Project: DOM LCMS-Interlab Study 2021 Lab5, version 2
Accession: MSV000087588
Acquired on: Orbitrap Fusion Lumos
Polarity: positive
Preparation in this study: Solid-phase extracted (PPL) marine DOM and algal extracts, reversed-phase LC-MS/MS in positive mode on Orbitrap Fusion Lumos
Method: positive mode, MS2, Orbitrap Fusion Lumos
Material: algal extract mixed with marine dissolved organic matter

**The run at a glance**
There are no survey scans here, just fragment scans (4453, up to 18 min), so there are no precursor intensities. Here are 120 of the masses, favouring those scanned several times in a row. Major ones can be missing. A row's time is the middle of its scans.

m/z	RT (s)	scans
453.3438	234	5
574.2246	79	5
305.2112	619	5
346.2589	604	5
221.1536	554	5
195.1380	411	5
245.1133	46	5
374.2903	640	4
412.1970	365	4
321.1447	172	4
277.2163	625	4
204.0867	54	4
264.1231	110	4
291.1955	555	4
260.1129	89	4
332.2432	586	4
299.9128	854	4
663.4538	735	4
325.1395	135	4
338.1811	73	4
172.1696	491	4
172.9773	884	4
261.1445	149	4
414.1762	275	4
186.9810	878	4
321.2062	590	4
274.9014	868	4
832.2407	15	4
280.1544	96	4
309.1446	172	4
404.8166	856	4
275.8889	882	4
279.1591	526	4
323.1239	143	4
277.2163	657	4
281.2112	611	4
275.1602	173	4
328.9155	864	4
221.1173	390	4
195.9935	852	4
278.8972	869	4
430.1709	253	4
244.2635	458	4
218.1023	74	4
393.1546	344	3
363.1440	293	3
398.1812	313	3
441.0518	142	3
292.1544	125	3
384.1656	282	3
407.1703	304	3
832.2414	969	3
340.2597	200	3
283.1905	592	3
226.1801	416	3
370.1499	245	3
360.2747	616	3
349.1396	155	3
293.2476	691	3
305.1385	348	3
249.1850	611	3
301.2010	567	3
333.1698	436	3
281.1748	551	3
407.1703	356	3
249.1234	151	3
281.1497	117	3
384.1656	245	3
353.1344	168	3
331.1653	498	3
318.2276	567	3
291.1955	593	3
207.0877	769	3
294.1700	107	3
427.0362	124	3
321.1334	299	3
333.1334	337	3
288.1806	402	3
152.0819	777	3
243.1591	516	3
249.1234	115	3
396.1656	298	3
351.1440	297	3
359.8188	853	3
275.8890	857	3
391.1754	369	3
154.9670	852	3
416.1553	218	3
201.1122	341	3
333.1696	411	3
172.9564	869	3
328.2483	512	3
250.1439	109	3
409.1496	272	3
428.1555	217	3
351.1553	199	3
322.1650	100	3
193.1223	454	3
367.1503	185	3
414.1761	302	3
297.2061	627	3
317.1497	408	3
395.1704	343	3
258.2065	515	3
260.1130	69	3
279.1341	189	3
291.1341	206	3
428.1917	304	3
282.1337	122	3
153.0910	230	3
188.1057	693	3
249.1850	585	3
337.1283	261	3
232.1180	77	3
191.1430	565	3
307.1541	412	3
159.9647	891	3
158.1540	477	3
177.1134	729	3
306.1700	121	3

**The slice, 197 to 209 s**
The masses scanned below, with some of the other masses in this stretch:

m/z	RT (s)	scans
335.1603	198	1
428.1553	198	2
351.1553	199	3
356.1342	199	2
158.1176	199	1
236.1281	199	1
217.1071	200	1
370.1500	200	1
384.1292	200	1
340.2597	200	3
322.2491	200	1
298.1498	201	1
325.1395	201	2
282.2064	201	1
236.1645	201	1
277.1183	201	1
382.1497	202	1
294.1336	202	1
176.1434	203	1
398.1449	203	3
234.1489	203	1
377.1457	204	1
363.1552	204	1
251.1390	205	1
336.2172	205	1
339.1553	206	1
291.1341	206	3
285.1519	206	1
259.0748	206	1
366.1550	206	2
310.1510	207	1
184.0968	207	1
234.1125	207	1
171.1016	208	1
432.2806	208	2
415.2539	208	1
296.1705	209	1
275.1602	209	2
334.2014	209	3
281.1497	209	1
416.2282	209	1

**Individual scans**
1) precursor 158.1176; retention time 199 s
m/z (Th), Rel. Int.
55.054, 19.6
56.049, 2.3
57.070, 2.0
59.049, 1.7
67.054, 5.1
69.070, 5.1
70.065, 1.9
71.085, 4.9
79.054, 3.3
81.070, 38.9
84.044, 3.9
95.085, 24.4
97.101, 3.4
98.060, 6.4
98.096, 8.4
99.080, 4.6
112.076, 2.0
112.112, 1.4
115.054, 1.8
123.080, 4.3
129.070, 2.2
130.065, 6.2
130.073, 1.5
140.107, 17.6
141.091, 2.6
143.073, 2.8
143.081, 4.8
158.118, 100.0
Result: Likely formula C8H15NO2 ([M+H]+, ion C8H16NO2+). (p = 0.90).
Peaks: 158.118: C8H16NO2+ (precursor); 141.091: C8H13O2+ (loss of NH3); 140.107: C8H14NO+ (loss of H2O); 123.080: C8H11O+ (loss of H2O + NH3); 112.076: C6H10NO+ (loss of C2H6O); 99.080: C6H11O+ (loss of C2H5NO); 98.096: C6H12N+ (loss of C2H4O2); 98.060: C5H8NO+ (loss of C3H8O); 97.101: C7H13+ (loss of CH3NO2); 95.085: C7H11+ (loss of CH5NO2); 84.044: C4H6NO+ (loss of C4H10O); 81.070: C6H9+ (loss of C2H7NO2); 79.054: C6H7+; 71.085: C5H11+ (loss of C3H5NO2); 70.065: C4H8N+ (loss of C4H8O2); 69.070: C5H9+ (loss of C3H7NO2); 67.054: C5H7+ (loss of C3H9NO2); 59.049: C3H7O+ (loss of C5H9NO); 57.070: C4H9+ (loss of C4H7NO2); 56.049: C3H6N+ (loss of C5H10O2); 55.054: C4H7+ (loss of C4H9NO2)

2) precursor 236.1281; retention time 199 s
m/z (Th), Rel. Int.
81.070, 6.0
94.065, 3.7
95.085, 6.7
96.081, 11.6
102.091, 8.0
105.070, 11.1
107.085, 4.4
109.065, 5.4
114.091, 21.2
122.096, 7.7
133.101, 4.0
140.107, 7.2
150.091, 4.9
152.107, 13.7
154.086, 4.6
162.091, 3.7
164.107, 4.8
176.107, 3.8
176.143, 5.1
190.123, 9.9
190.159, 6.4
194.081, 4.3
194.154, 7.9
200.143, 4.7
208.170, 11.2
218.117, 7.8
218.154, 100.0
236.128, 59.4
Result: The ion is C13H18NO3+.

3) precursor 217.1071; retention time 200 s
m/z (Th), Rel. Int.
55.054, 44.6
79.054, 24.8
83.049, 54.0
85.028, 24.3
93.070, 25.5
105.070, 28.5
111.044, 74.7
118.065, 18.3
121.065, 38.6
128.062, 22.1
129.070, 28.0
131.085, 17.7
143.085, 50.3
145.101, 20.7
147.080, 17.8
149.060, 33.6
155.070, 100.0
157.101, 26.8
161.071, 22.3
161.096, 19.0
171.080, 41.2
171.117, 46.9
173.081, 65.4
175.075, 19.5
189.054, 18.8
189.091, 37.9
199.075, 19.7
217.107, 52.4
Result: Best ion formula, uncertain: C10H17O5+. (p = 0.60).
Peaks: 217.107: C10H17O5+ (precursor); 173.081: C8H13O4+ (loss of C2H4O); 155.070: C8H11O3+ (loss of C2H6O2); 149.060: C9H9O2+; 128.062: C10H8+•; 121.065: C8H9O+; 111.044: C6H7O2+ (loss of C4H10O3); 105.070: C8H9+; 93.070: C7H9+ (loss of C3H8O5); 85.028: C4H5O2+ (loss of C6H12O3); 83.049: C5H7O+ (loss of C5H10O4); 79.054: C6H7+ (loss of C4H10O5); 55.054: C4H7+ (loss of C6H10O5)
Ranked candidates for C10H16O5 [M+H]+: Lactone G (AA-DEG), O=C1CCCCC(=O)OCCOCCO1 (0.10); not listed (0.90)

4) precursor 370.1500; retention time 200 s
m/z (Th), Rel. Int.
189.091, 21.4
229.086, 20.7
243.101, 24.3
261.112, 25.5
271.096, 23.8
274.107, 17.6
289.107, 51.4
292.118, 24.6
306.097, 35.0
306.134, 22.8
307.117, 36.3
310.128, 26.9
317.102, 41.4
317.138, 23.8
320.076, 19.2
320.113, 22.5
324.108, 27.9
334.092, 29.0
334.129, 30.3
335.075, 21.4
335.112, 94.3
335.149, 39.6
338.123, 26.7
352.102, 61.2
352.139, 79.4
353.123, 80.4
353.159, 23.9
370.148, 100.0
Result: Best ion formula, uncertain: C17H24NO8+. (p = 0.89).
Peaks: 370.148: C17H24NO8+ (precursor); 353.123: C17H21O8+ (loss of NH3); 352.139: C17H22NO7+ (loss of H2O); 338.123: C16H20NO7+ (loss of CH4O); 335.112: C17H19O7+ (loss of H2O + NH3); 334.129: C17H20NO6+ (loss of 2 H2O); 324.108: C15H18NO7+ (loss of C2H6O); 320.113: C16H18NO6+; 317.102: C17H17O6+ (loss of 2 H2O + NH3); 310.128: C15H20NO6+ (loss of C2H4O2); 307.117: C16H19O6+ (loss of CH5NO2); 306.134: C16H20NO5+ (loss of CH2O2 + H2O); 306.097: C15H16NO6+; 292.118: C15H18NO5+ (loss of C2H6O3); 289.107: C16H17O5+; 274.107: C15H16NO4+; 271.096: C16H15O4+; 261.112: C15H17O4+ (loss of C2H7NO4); 243.101: C15H15O3+; 229.086: C14H13O3+; 189.091: C12H13O2+ (loss of C5H11NO6)

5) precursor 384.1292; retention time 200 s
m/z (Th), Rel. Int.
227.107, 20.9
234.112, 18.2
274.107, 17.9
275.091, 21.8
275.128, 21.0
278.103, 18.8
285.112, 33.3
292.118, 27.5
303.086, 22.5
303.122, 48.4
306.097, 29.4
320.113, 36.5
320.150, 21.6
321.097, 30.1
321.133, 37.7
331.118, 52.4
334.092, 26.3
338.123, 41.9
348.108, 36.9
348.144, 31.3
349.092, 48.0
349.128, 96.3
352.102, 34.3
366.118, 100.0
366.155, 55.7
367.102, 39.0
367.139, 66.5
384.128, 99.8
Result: Best ion formula, uncertain: C17H22NO9+. (p = 0.85).
Peaks: 384.128: C17H22NO9+ (precursor); 367.102: C17H19O9+ (loss of NH3); 366.118: C17H20NO8+ (loss of H2O); 352.102: C16H18NO8+ (loss of CH4O); 349.092: C17H17O8+ (loss of H2O + NH3); 348.108: C17H18NO7+ (loss of 2 H2O); 338.123: C16H20NO7+ (loss of CH2O2); 334.092: C16H16NO7+; 321.097: C16H17O7+ (loss of CH5NO2); 320.113: C16H18NO6+ (loss of CH2O2 + H2O); 306.097: C15H16NO6+ (loss of C2H6O3); 303.086: C16H15O6+; 292.118: C15H18NO5+ (loss of C2H4O4); 278.103: C14H16NO5+ (loss of C3H6O4); 275.128: C16H19O4+ (loss of CH3NO5); 275.091: C15H15O5+ (loss of C2H7NO4); 274.107: C15H16NO4+ (loss of C2H6O5); 234.112: C13H16NO3+ (loss of C4H6O6); 227.107: C15H15O2+ (loss of C2H7NO7)

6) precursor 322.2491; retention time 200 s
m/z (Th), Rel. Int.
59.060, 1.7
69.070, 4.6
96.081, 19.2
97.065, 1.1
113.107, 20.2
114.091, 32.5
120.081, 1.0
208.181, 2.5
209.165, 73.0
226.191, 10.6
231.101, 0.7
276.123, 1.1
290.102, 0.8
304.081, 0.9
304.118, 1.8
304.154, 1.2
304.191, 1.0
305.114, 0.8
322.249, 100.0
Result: Best ion formula, uncertain: C18H32N3O2+. (p = 0.83).
Peaks: 322.249: C18H32N3O2+ (precursor); 226.191: C12H24N3O+ (loss of C6H8O); 209.165: C12H21N2O+ (loss of C6H11NO); 114.091: C6H12NO+; 113.107: C6H13N2+; 96.081: C6H10N+; 69.070: C5H9+

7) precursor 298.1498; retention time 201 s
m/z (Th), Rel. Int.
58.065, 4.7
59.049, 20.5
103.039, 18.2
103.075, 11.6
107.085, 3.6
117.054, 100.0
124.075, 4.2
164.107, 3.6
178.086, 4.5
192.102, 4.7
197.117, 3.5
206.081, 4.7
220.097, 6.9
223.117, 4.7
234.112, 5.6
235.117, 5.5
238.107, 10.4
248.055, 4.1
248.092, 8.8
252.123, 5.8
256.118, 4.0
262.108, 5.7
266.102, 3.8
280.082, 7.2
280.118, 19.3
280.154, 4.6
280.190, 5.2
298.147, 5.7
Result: Best ion formula, uncertain: C11H24NO8+. This spectrum alone may not be enough to confirm it. (p = 0.80).
Peaks: 298.147: C11H24NO8+ (precursor); 235.117: C10H19O6+ (loss of CH5NO2); 223.117: C9H19O6+ (loss of C2H5NO2); 178.086: C10H12NO2+; 117.054: C5H9O3+ (loss of C6H15NO5); 103.075: C5H11O2+ (loss of C6H13NO6); 103.039: C4H7O3+ (loss of C7H17NO5); 59.049: C3H7O+

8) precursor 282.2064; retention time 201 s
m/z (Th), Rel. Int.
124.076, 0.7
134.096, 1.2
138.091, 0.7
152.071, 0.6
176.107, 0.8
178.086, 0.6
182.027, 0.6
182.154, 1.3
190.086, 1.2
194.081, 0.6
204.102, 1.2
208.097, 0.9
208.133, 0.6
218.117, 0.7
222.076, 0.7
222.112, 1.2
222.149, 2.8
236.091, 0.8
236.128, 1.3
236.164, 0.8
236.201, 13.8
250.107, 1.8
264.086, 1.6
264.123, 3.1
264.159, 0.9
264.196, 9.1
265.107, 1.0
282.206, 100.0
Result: The ion is C16H28NO3+. (p = 0.94).
Peaks: 282.206: C16H28NO3+ (precursor); 264.196: C16H26NO2+ (loss of H2O); 236.201: C15H26NO+ (loss of CH2O2); 236.164: C14H22NO2+ (loss of C2H6O); 222.149: C13H20NO2+ (loss of C3H8O); 208.133: C12H18NO2+ (loss of C4H10O); 182.154: C11H20NO+ (loss of C5H8O2); 152.071: C8H10NO2+ (loss of C8H18O); 138.091: C8H12NO+ (loss of C8H16O2); 134.096: C9H12N+ (loss of C7H16O3); 124.076: C7H10NO+ (loss of C9H18O2)

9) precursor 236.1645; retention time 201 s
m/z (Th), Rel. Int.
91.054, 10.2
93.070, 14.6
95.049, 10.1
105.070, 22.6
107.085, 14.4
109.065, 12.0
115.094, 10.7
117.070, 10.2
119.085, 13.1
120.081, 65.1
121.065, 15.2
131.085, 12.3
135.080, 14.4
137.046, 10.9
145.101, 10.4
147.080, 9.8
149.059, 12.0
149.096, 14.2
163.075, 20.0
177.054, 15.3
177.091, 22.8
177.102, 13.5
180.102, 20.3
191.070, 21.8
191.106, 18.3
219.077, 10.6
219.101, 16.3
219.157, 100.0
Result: Likely formula C14H21NO2 ([M+H]+, ion C14H22NO2+). (p = 0.70).
Peaks: 191.106: C12H15O2+ (loss of C2H7N); 180.102: C10H14NO2+ (loss of C4H8); 177.091: C11H13O2+ (loss of C3H9N); 163.075: C10H11O2+ (loss of C4H11N); 149.096: C10H13O+ (loss of C4H9NO); 149.059: C9H9O2+ (loss of C5H13N); 147.080: C10H11O+ (loss of C4H11NO); 145.101: C11H13+ (loss of C3H9NO2); 135.080: C9H11O+ (loss of C5H11NO); 131.085: C10H11+ (loss of C4H11NO2); 121.065: C8H9O+ (loss of C6H13NO); 120.081: C8H10N+ (loss of C6H12O2); 119.085: C9H11+ (loss of C5H11NO2); 117.070: C9H9+ (loss of C5H13NO2); 109.065: C7H9O+ (loss of C7H13NO); 107.085: C8H11+ (loss of C6H11NO2); 105.070: C8H9+ (loss of C6H13NO2); 95.049: C6H7O+ (loss of C8H15NO); 93.070: C7H9+ (loss of C7H13NO2); 91.054: C7H7+ (loss of C7H15NO2)

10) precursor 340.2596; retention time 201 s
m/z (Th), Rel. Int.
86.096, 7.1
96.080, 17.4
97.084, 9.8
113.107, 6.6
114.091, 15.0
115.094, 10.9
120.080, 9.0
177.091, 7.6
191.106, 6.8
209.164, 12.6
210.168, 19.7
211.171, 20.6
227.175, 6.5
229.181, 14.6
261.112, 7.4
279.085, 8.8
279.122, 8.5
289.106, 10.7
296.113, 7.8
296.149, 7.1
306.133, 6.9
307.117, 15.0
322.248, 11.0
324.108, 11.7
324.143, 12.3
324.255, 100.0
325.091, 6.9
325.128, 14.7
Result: The ion is C18H34N3O3+. A better scan would help confirm this. Much of the strong signal is not assigned to this ion.

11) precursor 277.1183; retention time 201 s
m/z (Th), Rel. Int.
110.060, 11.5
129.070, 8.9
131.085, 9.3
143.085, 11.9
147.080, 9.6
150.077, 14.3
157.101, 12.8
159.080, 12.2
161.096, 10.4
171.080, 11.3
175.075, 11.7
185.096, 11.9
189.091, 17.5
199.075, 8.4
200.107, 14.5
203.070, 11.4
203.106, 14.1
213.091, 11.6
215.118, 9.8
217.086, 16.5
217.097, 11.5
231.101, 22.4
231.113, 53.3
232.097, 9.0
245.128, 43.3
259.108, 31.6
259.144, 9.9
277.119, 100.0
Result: Best ion formula, uncertain: C14H17N2O4+. (p = 0.72).
Peaks: 277.119: C14H17N2O4+ (precursor); 259.108: C14H15N2O3+ (loss of H2O); 232.097: C13H14NO3+ (loss of CH3NO); 231.113: C13H15N2O2+ (loss of CH2O2); 217.097: C12H13N2O2+ (loss of C2H4O2); 217.086: C13H13O3+ (loss of CH4N2O); 215.118: C13H15N2O+ (loss of CH2O3); 203.106: C13H15O2+ (loss of CH2N2O2); 203.070: C12H11O3+ (loss of C2H6N2O); 200.107: C13H14NO+ (loss of CH3NO3); 199.075: C13H11O2+ (loss of CH6N2O2); 189.091: C12H13O2+ (loss of C2H4N2O2); 185.096: C13H13O+ (loss of CH4N2O3); 175.075: C11H11O2+ (loss of C3H6N2O2); 171.080: C12H11O+ (loss of C2H6N2O3); 161.096: C11H13O+ (loss of C3H4N2O3); 159.080: C11H11O+ (loss of C3H6N2O3); 157.101: C12H13+ (loss of C2H4N2O4); 147.080: C10H11O+ (loss of C4H6N2O3); 143.085: C11H11+ (loss of C3H6N2O4); 131.085: C10H11+ (loss of C4H6N2O4); 129.070: C10H9+ (loss of C4H8N2O4); 110.060: C6H8NO+ (loss of C8H9NO3)

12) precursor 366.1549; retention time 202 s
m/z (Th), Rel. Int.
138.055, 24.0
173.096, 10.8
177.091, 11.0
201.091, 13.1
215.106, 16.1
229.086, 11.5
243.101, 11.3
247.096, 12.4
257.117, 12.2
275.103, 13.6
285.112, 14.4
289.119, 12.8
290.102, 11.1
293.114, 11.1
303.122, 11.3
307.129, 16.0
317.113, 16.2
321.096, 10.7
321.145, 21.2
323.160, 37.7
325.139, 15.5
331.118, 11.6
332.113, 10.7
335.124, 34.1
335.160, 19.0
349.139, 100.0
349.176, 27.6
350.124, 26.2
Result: The ion is C18H24NO7+. Much of the strong signal is not assigned to this ion.

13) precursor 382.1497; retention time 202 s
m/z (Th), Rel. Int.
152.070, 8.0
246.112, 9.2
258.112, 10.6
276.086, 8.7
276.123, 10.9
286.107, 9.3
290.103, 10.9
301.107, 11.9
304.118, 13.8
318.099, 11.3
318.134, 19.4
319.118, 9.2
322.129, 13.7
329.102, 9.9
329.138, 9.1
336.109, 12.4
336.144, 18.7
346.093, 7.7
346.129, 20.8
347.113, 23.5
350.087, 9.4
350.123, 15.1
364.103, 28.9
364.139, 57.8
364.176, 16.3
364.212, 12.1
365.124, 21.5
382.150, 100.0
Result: Best ion formula, uncertain: C18H24NO8+. (p = 0.80).
Peaks: 382.150: C18H24NO8+ (precursor); 364.139: C18H22NO7+ (loss of H2O); 350.123: C17H20NO7+ (loss of CH4O); 347.113: C18H19O7+ (loss of H2O + NH3); 346.129: C18H20NO6+ (loss of 2 H2O); 336.144: C17H22NO6+ (loss of CH2O2); 329.102: C18H17O6+ (loss of 2 H2O + NH3); 319.118: C17H19O6+ (loss of CH5NO2); 318.134: C17H20NO5+ (loss of CH2O2 + H2O); 304.118: C16H18NO5+ (loss of C2H6O3); 301.107: C17H17O5+; 286.107: C16H16NO4+; 276.123: C15H18NO4+ (loss of C3H6O4); 276.086: C14H14NO5+ (loss of C4H10O3); 258.112: C15H16NO3+ (loss of C3H8O5); 246.112: C14H16NO3+ (loss of C4H8O5); 152.070: C8H10NO2+

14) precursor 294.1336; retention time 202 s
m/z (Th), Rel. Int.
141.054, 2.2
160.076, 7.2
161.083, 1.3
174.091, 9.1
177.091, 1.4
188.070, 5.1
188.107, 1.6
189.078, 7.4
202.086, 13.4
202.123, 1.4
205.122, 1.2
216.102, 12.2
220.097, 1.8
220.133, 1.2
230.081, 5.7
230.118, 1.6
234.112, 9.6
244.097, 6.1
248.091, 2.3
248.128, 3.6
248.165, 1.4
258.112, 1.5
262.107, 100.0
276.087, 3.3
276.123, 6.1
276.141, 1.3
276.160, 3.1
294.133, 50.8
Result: The ion is C15H20NO5+. (p = 1.00).
Peaks: 294.133: C15H20NO5+ (precursor); 276.123: C15H18NO4+ (loss of H2O); 262.107: C14H16NO4+ (loss of CH4O); 244.097: C14H14NO3+; 234.112: C13H16NO3+ (loss of C2H4O2); 230.081: C13H12NO3+; 216.102: C13H14NO2+ (loss of C2H6O3); 202.086: C12H12NO2+ (loss of C3H8O3); 188.070: C11H10NO2+ (loss of C4H10O3); 174.091: C11H12NO+ (loss of C4H8O4); 160.076: C10H10NO+ (loss of C5H10O4)

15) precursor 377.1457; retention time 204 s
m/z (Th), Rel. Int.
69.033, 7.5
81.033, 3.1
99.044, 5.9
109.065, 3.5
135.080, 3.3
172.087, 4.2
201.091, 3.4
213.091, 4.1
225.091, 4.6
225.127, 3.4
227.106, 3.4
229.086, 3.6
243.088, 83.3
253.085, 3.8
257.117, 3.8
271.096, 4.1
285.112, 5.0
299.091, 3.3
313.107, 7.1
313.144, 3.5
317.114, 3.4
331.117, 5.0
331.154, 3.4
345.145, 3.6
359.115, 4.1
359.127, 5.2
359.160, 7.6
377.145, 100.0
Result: Tentatively Riboflavin, Cc1cc2nc3c(=O)[nH]c(=O)nc-3n(CC(O)C(O)C(O)CO)c2cc1C (C17H20N4O6, [M+H]+). (p = 0.61).
Peaks: 377.145: C17H21N4O6+ (precursor); 243.088: C12H11N4O2+ (loss of C5H10O4); 229.086: C14H13O3+ (loss of C3H8N4O3); 227.106: C15H15O2+ (loss of C2H6N4O4); 225.091: C15H13O2+ (loss of C2H8N4O4); 213.091: C14H13O2+ (loss of C3H8N4O4); 201.091: C13H13O2+ (loss of C4H8N4O4); 172.087: C10H10N3+; 109.065: C7H9O+; 99.044: C5H7O2+; 69.033: C4H5O+
Ranked candidates for C17H20N4O6 [M+H]+: Riboflavin, Cc1cc2nc3c(=O)[nH]c(=O)nc-3n(CC(O)C(O)C(O)CO)c2cc1C (0.61); Cc1ccc2c(nc3c(=O)[nH]c(=O)nc-3n2CC(O)C(O)C(O)CO)c1C (0.05); C=c1nc2c(c(=O)[nH]1)=Nc1cc(C)c(O)cc1N2CC(O)C(O)C(O)CO (0.03); not listed (0.31)

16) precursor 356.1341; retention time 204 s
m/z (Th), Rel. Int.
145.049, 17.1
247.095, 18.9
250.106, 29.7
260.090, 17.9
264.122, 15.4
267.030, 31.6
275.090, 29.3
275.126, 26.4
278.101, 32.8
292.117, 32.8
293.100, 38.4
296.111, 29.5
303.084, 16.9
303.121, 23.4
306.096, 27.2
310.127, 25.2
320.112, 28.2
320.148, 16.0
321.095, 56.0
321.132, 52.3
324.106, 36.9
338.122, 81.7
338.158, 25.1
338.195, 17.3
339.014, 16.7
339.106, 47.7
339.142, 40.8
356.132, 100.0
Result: Likely formula C16H21NO8 ([M+H]+, ion C16H22NO8+).

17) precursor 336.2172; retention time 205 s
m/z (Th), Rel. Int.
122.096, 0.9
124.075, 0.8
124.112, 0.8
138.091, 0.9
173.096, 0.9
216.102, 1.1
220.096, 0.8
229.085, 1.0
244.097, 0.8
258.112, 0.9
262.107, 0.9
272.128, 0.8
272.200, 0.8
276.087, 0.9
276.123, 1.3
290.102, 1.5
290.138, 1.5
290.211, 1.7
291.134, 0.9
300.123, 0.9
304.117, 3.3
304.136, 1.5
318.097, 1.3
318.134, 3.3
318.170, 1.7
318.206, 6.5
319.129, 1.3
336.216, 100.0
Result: Best ion formula, uncertain: C19H30NO4+.

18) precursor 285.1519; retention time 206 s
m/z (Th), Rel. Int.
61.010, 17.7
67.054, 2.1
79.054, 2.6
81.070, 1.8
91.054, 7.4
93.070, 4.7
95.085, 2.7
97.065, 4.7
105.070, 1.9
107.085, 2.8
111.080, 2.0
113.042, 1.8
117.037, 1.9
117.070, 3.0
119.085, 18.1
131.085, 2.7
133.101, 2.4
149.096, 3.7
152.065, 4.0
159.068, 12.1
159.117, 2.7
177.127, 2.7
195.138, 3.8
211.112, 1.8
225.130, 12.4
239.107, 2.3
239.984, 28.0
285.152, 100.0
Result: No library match. Formula: undetermined. Precursor loses C2H4O2 to 225.130. Small ions: 149.096 C10H13O+, 133.101 C10H13+, 119.085 C9H11+, 111.080 C7H11O+, 107.085 C8H11+, 105.070 C8H9+, 97.065 C6H9O+, 95.085 C7H11+, 93.070 C7H9+, 91.054 C7H7+, 81.070 C6H9+, 79.054 C6H7+, 67.054 C5H7+. Possible markers: 91.054 (benzyl or tropylium).

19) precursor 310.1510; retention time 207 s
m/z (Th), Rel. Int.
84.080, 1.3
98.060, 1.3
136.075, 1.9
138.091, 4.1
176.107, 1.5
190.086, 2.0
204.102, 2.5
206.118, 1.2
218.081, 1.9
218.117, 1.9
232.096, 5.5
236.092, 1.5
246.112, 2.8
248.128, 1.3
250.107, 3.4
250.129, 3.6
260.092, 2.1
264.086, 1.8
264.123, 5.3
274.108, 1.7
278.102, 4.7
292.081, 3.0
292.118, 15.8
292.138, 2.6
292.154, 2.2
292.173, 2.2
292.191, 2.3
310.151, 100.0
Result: Reads as calcium adduct ion (CaC15H28NOS+). (p = 0.64)

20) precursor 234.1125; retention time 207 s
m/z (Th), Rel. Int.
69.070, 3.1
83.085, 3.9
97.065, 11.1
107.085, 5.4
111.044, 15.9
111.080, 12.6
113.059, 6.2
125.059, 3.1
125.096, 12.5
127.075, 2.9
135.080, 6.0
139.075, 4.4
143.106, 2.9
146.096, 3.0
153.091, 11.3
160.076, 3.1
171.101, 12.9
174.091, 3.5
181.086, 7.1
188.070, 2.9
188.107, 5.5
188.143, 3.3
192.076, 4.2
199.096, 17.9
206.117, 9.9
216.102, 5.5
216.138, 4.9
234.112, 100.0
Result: The ion is C13H16NO3+. (p = 0.99).
Peaks: 234.112: C13H16NO3+ (precursor); 216.102: C13H14NO2+ (loss of H2O); 206.117: C12H16NO2+ (loss of CO); 188.107: C12H14NO+ (loss of CH2O2); 188.070: C11H10NO2+ (loss of C2H6O); 181.086: C10H13O3+ (loss of C3H3N); 174.091: C11H12NO+ (loss of C2H4O2); 160.076: C10H10NO+ (loss of C3H6O2); 153.091: C9H13O2+ (loss of C4H3NO); 146.096: C10H12N+ (loss of C3H4O3); 139.075: C8H11O2+ (loss of C5H5NO); 135.080: C9H11O+ (loss of C4H5NO2); 127.075: C7H11O2+ (loss of C6H5NO); 125.096: C8H13O+ (loss of C5H3NO2); 125.059: C7H9O2+ (loss of C6H7NO); 113.059: C6H9O2+ (loss of C7H7NO); 111.080: C7H11O+ (loss of C6H5NO2); 111.044: C6H7O2+ (loss of C7H9NO); 107.085: C8H11+ (loss of C5H5NO3); 97.065: C6H9O+ (loss of C7H7NO2); 83.085: C6H11+ (loss of C7H5NO3); 69.070: C5H9+ (loss of C8H7NO3)

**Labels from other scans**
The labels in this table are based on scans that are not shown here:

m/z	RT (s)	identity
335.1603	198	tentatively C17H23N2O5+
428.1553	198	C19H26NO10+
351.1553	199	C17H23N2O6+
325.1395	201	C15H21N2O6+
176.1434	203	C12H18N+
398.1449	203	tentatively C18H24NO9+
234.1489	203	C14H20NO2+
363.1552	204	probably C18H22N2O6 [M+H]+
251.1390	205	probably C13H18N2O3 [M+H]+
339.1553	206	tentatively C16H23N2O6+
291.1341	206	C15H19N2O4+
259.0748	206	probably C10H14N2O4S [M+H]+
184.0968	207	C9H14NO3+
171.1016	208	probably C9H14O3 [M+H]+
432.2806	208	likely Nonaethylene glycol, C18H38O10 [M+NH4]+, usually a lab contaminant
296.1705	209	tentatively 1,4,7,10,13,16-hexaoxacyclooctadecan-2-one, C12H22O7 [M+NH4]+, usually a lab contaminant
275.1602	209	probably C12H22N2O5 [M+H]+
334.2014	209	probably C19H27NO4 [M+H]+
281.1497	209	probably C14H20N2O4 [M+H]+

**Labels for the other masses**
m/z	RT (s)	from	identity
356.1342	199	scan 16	probably C16H21NO8 [M+H]+
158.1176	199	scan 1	probably C8H15NO2 [M+H]+
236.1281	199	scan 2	probably C13H18NO3+
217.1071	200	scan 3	tentatively C10H17O5+
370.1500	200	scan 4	tentatively C17H24NO8+
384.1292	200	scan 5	tentatively C17H22NO9+
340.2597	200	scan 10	probably C18H34N3O3+ (the spectrum may be mixed)
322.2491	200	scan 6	tentatively C18H32N3O2+
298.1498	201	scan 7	tentatively C11H24NO8+
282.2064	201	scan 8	C16H28NO3+
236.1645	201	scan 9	probably C14H21NO2 [M+H]+
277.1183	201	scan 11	tentatively C14H17N2O4+
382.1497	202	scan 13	tentatively C18H24NO8+
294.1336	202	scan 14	C15H20NO5+
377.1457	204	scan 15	tentatively Riboflavin, C17H20N4O6 [M+H]+
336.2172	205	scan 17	tentatively C19H30NO4+
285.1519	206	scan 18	unknown
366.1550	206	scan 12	probably C18H24NO7+ (the spectrum may be mixed)
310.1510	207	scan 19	probably a calcium adduct ion
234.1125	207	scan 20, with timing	probably [M+H-NH3]+ of the molecule that gives 251.1390 (C13H18N2O3)
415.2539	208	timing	probably [M+H]+ of the molecule that gives 432.2806 (likely Nonaethylene glycol), usually a lab contaminant
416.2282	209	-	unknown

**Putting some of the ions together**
- At 205 s, 2 masses probably come from one molecule, C13H18N2O3: 251.1390 [M+H]+ and 234.1125 [M+H-NH3]+.
- At 208 s, 2 masses probably come from one molecule, likely Nonaethylene glycol (C18H38O10), usually a lab contaminant: 432.2806 [M+NH4]+ and 415.2539 [M+H]+.